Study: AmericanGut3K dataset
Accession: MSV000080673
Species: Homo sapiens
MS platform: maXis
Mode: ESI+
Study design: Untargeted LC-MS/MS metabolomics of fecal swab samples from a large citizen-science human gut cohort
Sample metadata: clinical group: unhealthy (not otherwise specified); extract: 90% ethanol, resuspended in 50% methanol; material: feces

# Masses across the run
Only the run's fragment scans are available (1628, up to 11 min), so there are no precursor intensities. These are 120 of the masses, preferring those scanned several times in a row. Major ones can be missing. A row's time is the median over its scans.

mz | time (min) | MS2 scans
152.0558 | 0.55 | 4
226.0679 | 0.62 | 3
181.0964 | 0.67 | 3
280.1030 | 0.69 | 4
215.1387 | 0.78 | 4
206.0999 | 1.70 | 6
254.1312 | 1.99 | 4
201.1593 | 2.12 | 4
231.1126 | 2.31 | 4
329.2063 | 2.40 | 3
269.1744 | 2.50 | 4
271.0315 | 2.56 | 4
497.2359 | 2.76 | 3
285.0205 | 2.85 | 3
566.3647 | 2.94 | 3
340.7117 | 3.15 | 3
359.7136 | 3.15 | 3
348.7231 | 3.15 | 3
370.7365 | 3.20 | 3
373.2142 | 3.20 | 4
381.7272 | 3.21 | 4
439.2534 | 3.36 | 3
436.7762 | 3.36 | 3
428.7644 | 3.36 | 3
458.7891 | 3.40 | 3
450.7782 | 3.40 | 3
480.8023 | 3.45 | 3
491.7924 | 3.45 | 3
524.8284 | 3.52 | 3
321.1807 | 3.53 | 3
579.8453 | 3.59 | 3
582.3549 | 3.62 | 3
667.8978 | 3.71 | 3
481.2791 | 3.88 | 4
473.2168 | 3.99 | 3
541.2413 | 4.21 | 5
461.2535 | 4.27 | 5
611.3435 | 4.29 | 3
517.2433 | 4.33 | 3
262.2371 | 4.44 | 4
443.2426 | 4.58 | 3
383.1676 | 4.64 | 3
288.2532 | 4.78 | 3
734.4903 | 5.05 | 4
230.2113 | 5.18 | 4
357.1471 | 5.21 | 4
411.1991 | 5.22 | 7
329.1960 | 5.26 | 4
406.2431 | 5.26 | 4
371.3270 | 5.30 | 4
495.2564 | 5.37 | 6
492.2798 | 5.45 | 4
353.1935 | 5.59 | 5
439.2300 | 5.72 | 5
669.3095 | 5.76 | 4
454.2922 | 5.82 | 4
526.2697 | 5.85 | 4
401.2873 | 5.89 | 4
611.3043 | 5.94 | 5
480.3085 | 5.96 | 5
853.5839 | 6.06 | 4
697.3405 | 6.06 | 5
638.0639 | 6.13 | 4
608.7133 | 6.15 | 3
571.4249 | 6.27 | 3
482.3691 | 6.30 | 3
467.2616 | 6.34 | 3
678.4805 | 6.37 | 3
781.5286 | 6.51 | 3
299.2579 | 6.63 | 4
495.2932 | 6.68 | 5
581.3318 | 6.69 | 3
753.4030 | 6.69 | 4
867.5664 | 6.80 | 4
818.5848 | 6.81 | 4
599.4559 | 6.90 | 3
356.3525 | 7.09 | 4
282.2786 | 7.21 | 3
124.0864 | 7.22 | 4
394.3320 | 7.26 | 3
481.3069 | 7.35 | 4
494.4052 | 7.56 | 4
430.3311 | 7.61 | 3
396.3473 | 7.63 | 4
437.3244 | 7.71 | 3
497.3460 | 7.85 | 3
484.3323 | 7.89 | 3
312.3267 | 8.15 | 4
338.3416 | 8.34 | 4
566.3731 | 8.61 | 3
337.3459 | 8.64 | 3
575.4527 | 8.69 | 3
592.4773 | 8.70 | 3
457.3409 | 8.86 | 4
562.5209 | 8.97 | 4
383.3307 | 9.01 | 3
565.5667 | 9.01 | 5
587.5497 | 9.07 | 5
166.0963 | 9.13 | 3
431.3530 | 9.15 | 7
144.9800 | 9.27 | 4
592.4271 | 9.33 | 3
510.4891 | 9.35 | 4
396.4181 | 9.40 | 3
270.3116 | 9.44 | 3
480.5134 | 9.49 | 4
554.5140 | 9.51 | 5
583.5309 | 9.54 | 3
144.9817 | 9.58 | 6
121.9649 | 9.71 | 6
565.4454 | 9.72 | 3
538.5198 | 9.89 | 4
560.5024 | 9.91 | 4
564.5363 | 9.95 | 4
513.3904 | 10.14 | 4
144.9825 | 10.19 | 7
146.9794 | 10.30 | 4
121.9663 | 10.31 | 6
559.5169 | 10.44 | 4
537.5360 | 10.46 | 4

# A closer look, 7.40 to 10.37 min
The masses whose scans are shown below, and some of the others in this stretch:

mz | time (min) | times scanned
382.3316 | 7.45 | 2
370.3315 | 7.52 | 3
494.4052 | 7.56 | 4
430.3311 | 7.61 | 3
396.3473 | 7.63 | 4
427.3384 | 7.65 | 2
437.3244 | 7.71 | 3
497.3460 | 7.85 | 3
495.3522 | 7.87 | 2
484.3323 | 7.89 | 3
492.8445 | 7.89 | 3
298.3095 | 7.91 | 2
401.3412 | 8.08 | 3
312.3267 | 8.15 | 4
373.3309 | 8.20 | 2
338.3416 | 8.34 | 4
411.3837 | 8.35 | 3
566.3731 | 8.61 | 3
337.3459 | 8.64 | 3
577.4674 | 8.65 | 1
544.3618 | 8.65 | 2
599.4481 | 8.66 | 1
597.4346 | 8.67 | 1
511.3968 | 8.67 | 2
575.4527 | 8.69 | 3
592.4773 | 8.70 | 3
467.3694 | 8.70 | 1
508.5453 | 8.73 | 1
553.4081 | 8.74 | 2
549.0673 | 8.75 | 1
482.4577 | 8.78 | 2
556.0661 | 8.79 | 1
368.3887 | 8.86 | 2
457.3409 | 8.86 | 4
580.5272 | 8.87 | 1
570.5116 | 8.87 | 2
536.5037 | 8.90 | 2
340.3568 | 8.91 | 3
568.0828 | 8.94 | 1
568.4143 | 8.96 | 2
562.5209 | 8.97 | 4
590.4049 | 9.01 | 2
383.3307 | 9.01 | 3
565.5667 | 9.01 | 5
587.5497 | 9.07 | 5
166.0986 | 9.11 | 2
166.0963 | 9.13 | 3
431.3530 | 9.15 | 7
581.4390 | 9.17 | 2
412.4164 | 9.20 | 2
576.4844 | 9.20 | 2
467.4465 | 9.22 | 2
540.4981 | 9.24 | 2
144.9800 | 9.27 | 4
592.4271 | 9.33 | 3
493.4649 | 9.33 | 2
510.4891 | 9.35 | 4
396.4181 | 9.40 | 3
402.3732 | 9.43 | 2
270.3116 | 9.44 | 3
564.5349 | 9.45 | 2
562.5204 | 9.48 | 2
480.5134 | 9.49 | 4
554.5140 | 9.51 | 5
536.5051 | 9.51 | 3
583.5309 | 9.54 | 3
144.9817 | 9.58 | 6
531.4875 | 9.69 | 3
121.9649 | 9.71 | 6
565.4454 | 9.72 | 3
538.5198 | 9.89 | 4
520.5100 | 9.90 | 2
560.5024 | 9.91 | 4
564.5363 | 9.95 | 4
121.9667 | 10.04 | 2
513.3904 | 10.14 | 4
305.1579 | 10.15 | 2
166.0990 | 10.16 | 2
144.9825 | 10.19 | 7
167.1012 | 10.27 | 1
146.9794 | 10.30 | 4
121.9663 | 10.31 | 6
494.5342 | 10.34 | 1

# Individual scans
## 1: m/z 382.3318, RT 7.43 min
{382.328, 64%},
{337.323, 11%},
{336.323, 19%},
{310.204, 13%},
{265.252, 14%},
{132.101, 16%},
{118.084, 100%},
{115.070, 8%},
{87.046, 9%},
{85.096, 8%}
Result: Ion formula C23H44NO3+; adduct and structure open.

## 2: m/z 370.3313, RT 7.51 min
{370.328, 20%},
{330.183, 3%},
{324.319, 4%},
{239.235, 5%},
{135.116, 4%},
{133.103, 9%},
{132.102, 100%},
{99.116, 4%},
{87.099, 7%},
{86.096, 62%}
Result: Ion formula C22H44NO3+; adduct and structure open. A better scan would help confirm this. Estimated probability 0.98.
Peak assignments: 86.096 C5H12N+; 99.116 C7H15+; 132.102 C6H14NO2+

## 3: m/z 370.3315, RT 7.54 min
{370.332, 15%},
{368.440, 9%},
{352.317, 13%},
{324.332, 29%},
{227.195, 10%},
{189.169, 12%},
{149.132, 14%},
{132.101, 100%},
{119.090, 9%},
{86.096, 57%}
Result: Ion formula C22H44NO3+; adduct and structure open. A better scan would help confirm this. Estimated probability 0.95.
Peak assignments: 86.096 C5H12N+; 132.101 C6H14NO2+; 149.132 C11H17+; 370.332 C22H44NO3+ precursor

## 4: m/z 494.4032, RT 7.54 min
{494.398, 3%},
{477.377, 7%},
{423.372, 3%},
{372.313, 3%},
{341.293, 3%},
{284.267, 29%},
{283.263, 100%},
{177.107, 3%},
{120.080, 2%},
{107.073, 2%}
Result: Ion formula C26H56NO7+; adduct and structure open. Much of the strong signal is not assigned to this ion.

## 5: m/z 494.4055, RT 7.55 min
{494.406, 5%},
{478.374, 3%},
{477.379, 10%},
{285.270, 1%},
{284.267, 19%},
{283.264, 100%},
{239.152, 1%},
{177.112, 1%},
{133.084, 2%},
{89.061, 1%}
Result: Ion formula C26H56NO7+; adduct and structure open. Much of the strong signal is not assigned to this ion.

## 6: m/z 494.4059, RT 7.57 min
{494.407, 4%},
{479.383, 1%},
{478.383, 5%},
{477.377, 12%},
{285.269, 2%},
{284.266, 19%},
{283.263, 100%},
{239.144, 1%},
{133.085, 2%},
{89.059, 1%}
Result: Ion formula C26H56NO7+; adduct and structure open. Much of the strong signal is not assigned to this ion.

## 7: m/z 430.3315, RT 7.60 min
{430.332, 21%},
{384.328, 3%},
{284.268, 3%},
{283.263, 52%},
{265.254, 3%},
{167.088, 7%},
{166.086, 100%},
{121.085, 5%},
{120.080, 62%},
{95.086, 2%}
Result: Tentatively the lipid FA 18:1 amide of phenylalanine (C27H43NO3, [M+H]+). Estimated probability 0.65.
Peak assignments: 120.080 C8H10N+; 166.086 C9H12NO2+; 283.263 C18H35O2+; 430.332 C27H44NO3+ precursor

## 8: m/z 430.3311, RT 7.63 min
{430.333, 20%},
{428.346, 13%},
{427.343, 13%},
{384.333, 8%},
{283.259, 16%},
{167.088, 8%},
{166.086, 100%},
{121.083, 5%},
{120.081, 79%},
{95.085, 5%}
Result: Ion formula C27H44NO3+; adduct and structure open. A better scan would help confirm this. Estimated probability 0.97.
Peak assignments: 95.085 C7H11+; 120.081 C8H10N+; 166.086 C9H12NO2+; 430.333 C27H44NO3+ precursor

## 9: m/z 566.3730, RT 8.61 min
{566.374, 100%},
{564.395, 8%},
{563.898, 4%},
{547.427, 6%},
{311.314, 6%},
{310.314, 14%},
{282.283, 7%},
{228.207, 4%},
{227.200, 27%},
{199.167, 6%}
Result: Unknown.

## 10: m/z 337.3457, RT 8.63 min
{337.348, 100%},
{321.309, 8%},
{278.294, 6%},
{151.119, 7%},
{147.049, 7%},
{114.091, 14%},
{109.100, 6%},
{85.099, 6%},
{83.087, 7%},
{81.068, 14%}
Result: Low-mass fragments fit 114.091 C6H12NO+.

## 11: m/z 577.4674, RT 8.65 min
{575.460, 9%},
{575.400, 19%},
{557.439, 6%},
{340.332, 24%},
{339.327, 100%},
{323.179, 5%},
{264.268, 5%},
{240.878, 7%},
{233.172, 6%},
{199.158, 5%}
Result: Tentative composition C32H65O8+. A better scan would help confirm this.

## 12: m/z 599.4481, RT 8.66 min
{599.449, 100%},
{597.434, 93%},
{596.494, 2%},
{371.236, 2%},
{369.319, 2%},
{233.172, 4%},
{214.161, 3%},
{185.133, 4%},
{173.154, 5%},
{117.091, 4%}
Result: Tentative composition C32H64NaO8+. Another ion of the same compound would help confirm this.

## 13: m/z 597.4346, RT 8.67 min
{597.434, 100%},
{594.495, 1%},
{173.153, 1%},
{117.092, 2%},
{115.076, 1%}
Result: Tentative composition C32H62NaO8+. Another ion of the same compound would help confirm this. Estimated probability 0.75.
Peak assignments: 117.092 C6H13O2+; 173.153 C10H21O2+; 597.434 C32H62NaO8+ precursor

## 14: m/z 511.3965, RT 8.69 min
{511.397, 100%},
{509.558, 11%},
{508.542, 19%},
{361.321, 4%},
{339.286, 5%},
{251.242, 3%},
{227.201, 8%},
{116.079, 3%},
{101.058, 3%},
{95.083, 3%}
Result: Tentative composition C28H56NaO6+.

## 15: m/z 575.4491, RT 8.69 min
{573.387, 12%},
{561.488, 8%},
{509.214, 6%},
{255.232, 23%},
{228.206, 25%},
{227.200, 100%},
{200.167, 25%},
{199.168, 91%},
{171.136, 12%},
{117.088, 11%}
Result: Tentative composition C32H63O8+. A better scan would help confirm this. Estimated probability 0.79.
Candidates for C32H62O8 [M+H]+, with the chance of each: CCCCCCCCCCCC(=O)OCCOCCOCCOCCOCCOC(=O)CCCCCCCCC, p=0.11; none of these, p=0.89
Peak assignments: 199.168 C12H23O2+; 227.200 C14H27O2+; 255.232 C16H31O2+

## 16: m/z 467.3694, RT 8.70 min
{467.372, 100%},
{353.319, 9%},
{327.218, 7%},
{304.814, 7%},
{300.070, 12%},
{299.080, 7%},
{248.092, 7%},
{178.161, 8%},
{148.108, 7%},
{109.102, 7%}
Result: Tentative composition C26H52NaO5+. Another ion of the same compound would help confirm this.

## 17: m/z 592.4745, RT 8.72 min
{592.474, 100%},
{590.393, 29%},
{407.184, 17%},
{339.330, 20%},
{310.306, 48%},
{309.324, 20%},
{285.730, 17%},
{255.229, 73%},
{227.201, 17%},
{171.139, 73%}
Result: Tentative composition C32H66NO8+. A better scan would help confirm this. Much of the strong signal is not assigned to this ion.

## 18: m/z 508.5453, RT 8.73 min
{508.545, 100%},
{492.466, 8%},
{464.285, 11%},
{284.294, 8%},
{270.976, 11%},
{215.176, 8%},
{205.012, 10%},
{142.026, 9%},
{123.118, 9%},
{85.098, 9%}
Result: Tentative composition C34H70NO+. A better scan would help confirm this.

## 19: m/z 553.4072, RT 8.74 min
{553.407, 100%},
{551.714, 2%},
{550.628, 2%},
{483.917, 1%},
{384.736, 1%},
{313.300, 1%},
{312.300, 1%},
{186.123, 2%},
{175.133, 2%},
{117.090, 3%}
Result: Tentative composition C30H58NaO7+. Another ion of the same compound would help confirm this.

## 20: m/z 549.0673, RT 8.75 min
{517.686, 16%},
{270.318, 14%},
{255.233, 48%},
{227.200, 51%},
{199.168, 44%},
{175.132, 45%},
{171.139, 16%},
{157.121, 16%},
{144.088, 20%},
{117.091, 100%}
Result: Tentative composition C25H27BrO7P+.

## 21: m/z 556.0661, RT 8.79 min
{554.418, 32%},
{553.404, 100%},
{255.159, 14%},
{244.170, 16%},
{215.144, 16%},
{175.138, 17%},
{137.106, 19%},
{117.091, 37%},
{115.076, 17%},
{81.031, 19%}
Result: Low-mass fragments fit 117.091 C6H13O2+, 115.076 C6H11O2+.

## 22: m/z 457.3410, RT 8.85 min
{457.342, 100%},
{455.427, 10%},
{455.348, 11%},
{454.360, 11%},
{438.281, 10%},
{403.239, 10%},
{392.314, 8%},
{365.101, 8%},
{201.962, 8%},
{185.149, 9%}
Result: Tentative composition C28H45N2O3+. A better scan would help confirm this.

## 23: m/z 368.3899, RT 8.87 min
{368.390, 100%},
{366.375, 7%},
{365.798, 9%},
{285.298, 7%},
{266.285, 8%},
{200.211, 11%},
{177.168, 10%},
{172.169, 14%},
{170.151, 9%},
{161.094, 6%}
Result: Tentative composition C24H50NO+. A better scan would help confirm this.

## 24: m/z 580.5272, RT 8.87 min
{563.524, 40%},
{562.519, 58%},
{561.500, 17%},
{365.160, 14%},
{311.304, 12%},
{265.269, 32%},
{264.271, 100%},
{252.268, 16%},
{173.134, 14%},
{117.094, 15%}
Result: Tentative composition C36H70NO4+.

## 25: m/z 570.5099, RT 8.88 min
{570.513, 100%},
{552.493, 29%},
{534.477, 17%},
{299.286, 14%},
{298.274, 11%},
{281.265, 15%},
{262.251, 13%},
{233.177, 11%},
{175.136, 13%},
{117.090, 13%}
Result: No annotation.

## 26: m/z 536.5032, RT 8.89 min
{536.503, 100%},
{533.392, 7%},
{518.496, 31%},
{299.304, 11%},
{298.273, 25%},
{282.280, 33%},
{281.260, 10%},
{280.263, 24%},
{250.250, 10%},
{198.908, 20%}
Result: C34H66NO3+; most likely C34H65NO3 as [M+H]+. No structure assigned.

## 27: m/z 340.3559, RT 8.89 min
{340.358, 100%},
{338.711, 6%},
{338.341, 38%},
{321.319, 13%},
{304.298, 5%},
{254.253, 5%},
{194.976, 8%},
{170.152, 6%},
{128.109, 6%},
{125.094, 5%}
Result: Tentative composition C22H46NO+. A better scan would help confirm this.

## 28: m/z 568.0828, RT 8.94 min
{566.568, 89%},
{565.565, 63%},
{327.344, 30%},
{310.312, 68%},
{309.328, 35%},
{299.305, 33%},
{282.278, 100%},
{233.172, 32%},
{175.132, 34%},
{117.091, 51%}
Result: Low-mass fragments fit 117.091 C6H13O2+.

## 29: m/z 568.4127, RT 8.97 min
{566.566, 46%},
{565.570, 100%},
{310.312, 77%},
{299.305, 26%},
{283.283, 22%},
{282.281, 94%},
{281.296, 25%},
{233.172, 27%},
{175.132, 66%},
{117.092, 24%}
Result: Unassigned.

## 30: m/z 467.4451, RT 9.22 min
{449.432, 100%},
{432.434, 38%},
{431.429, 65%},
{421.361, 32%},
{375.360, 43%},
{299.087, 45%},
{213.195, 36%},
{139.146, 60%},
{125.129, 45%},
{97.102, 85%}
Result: Ion formula C30H59O3+; adduct and structure open.

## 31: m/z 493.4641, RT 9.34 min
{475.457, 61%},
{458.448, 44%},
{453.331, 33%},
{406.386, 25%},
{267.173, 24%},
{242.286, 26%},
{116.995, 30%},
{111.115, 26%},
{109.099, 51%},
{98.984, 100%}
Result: No confident match or formula.

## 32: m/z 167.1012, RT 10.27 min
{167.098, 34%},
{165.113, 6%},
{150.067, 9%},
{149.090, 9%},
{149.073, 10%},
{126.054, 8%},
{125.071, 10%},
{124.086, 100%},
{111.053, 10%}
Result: Low-mass fragments fit 124.086 C6H10N3+.

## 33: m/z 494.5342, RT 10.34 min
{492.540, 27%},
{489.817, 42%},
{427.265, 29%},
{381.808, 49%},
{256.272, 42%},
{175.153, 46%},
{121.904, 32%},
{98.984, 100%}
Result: Reads as inorganic or metal-containing ion. Estimated probability 0.65.

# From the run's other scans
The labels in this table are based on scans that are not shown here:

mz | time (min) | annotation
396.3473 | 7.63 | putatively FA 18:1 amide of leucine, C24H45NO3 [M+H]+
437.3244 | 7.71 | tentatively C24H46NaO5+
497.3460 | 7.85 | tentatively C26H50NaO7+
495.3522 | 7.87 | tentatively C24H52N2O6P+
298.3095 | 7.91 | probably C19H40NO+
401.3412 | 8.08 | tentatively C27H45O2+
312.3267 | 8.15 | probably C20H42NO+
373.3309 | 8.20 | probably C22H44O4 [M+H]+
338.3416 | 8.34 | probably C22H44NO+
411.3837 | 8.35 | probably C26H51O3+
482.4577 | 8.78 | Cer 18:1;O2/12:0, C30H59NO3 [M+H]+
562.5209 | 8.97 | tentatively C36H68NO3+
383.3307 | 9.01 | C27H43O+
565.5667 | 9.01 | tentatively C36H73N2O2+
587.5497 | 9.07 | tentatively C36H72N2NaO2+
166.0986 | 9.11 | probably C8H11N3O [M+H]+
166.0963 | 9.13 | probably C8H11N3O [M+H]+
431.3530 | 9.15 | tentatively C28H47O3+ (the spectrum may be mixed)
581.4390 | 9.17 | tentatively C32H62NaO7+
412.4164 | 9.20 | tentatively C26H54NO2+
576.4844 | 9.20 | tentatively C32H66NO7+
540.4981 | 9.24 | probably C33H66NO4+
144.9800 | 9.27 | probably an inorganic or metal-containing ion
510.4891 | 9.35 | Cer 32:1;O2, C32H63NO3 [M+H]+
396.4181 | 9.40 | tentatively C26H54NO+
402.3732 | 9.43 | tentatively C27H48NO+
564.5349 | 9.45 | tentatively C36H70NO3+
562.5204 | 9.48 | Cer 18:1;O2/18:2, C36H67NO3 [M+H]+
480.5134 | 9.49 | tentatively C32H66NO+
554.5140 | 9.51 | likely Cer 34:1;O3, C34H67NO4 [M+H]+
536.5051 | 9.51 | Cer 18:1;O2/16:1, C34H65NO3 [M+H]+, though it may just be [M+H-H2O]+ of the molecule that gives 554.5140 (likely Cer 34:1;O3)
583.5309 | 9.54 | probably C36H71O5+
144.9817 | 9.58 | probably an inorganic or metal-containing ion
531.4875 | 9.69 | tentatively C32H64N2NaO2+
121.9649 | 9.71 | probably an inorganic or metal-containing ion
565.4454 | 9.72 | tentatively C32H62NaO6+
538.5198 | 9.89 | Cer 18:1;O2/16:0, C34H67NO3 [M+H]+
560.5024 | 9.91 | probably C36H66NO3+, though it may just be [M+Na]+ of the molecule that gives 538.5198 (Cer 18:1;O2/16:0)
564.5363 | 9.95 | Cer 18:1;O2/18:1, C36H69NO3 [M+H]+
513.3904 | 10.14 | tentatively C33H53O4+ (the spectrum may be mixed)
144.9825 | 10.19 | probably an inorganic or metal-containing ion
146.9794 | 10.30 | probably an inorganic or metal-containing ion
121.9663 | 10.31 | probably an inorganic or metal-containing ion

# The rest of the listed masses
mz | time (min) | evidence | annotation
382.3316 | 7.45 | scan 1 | probably C23H44NO3+
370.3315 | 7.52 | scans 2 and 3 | probably C22H44NO3+
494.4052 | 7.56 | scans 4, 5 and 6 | probably C26H56NO7+ (the spectrum may be mixed)
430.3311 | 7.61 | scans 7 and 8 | tentatively FA 18:1 amide of phenylalanine, C27H43NO3 [M+H]+
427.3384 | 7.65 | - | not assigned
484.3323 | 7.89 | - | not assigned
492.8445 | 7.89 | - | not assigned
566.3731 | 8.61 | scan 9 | not assigned
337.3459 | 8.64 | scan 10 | not assigned
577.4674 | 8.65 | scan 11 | tentatively C32H65O8+
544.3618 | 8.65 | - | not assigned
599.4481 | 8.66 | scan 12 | tentatively C32H64NaO8+
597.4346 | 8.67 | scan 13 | tentatively C32H62NaO8+
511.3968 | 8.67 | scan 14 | tentatively C28H56NaO6+
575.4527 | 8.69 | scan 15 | tentatively C32H63O8+
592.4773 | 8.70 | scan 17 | tentatively C32H66NO8+ (the spectrum may be mixed)
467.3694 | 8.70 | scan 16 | tentatively C26H52NaO5+
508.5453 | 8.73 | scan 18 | tentatively C34H70NO+
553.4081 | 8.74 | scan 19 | tentatively C30H58NaO7+
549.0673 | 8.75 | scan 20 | tentatively C25H27BrO7P+
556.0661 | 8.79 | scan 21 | not assigned
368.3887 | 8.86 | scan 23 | tentatively C24H50NO+
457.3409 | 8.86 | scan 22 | tentatively C28H45N2O3+
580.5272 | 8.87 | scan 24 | tentatively C36H70NO4+
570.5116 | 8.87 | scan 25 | not assigned
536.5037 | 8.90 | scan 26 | probably C34H65NO3 [M+H]+
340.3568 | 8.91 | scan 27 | tentatively C22H46NO+
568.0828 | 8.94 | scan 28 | not assigned
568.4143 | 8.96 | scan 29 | not assigned
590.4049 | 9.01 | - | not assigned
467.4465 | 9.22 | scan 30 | probably C30H59O3+
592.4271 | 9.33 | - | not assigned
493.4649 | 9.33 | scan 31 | not assigned
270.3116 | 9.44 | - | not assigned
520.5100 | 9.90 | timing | probably [M+H-H2O]+ of the molecule that gives 538.5198 (Cer 18:1;O2/16:0)
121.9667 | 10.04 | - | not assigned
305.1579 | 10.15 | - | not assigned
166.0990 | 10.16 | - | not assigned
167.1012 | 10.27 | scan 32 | not assigned
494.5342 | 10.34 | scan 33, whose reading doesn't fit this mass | not assigned

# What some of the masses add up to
- At 9.89 min, 2 masses probably come from one molecule, Cer 18:1;O2/16:0 (C34H67NO3): 538.5198 [M+H]+ and 520.5100 [M+H-H2O]+.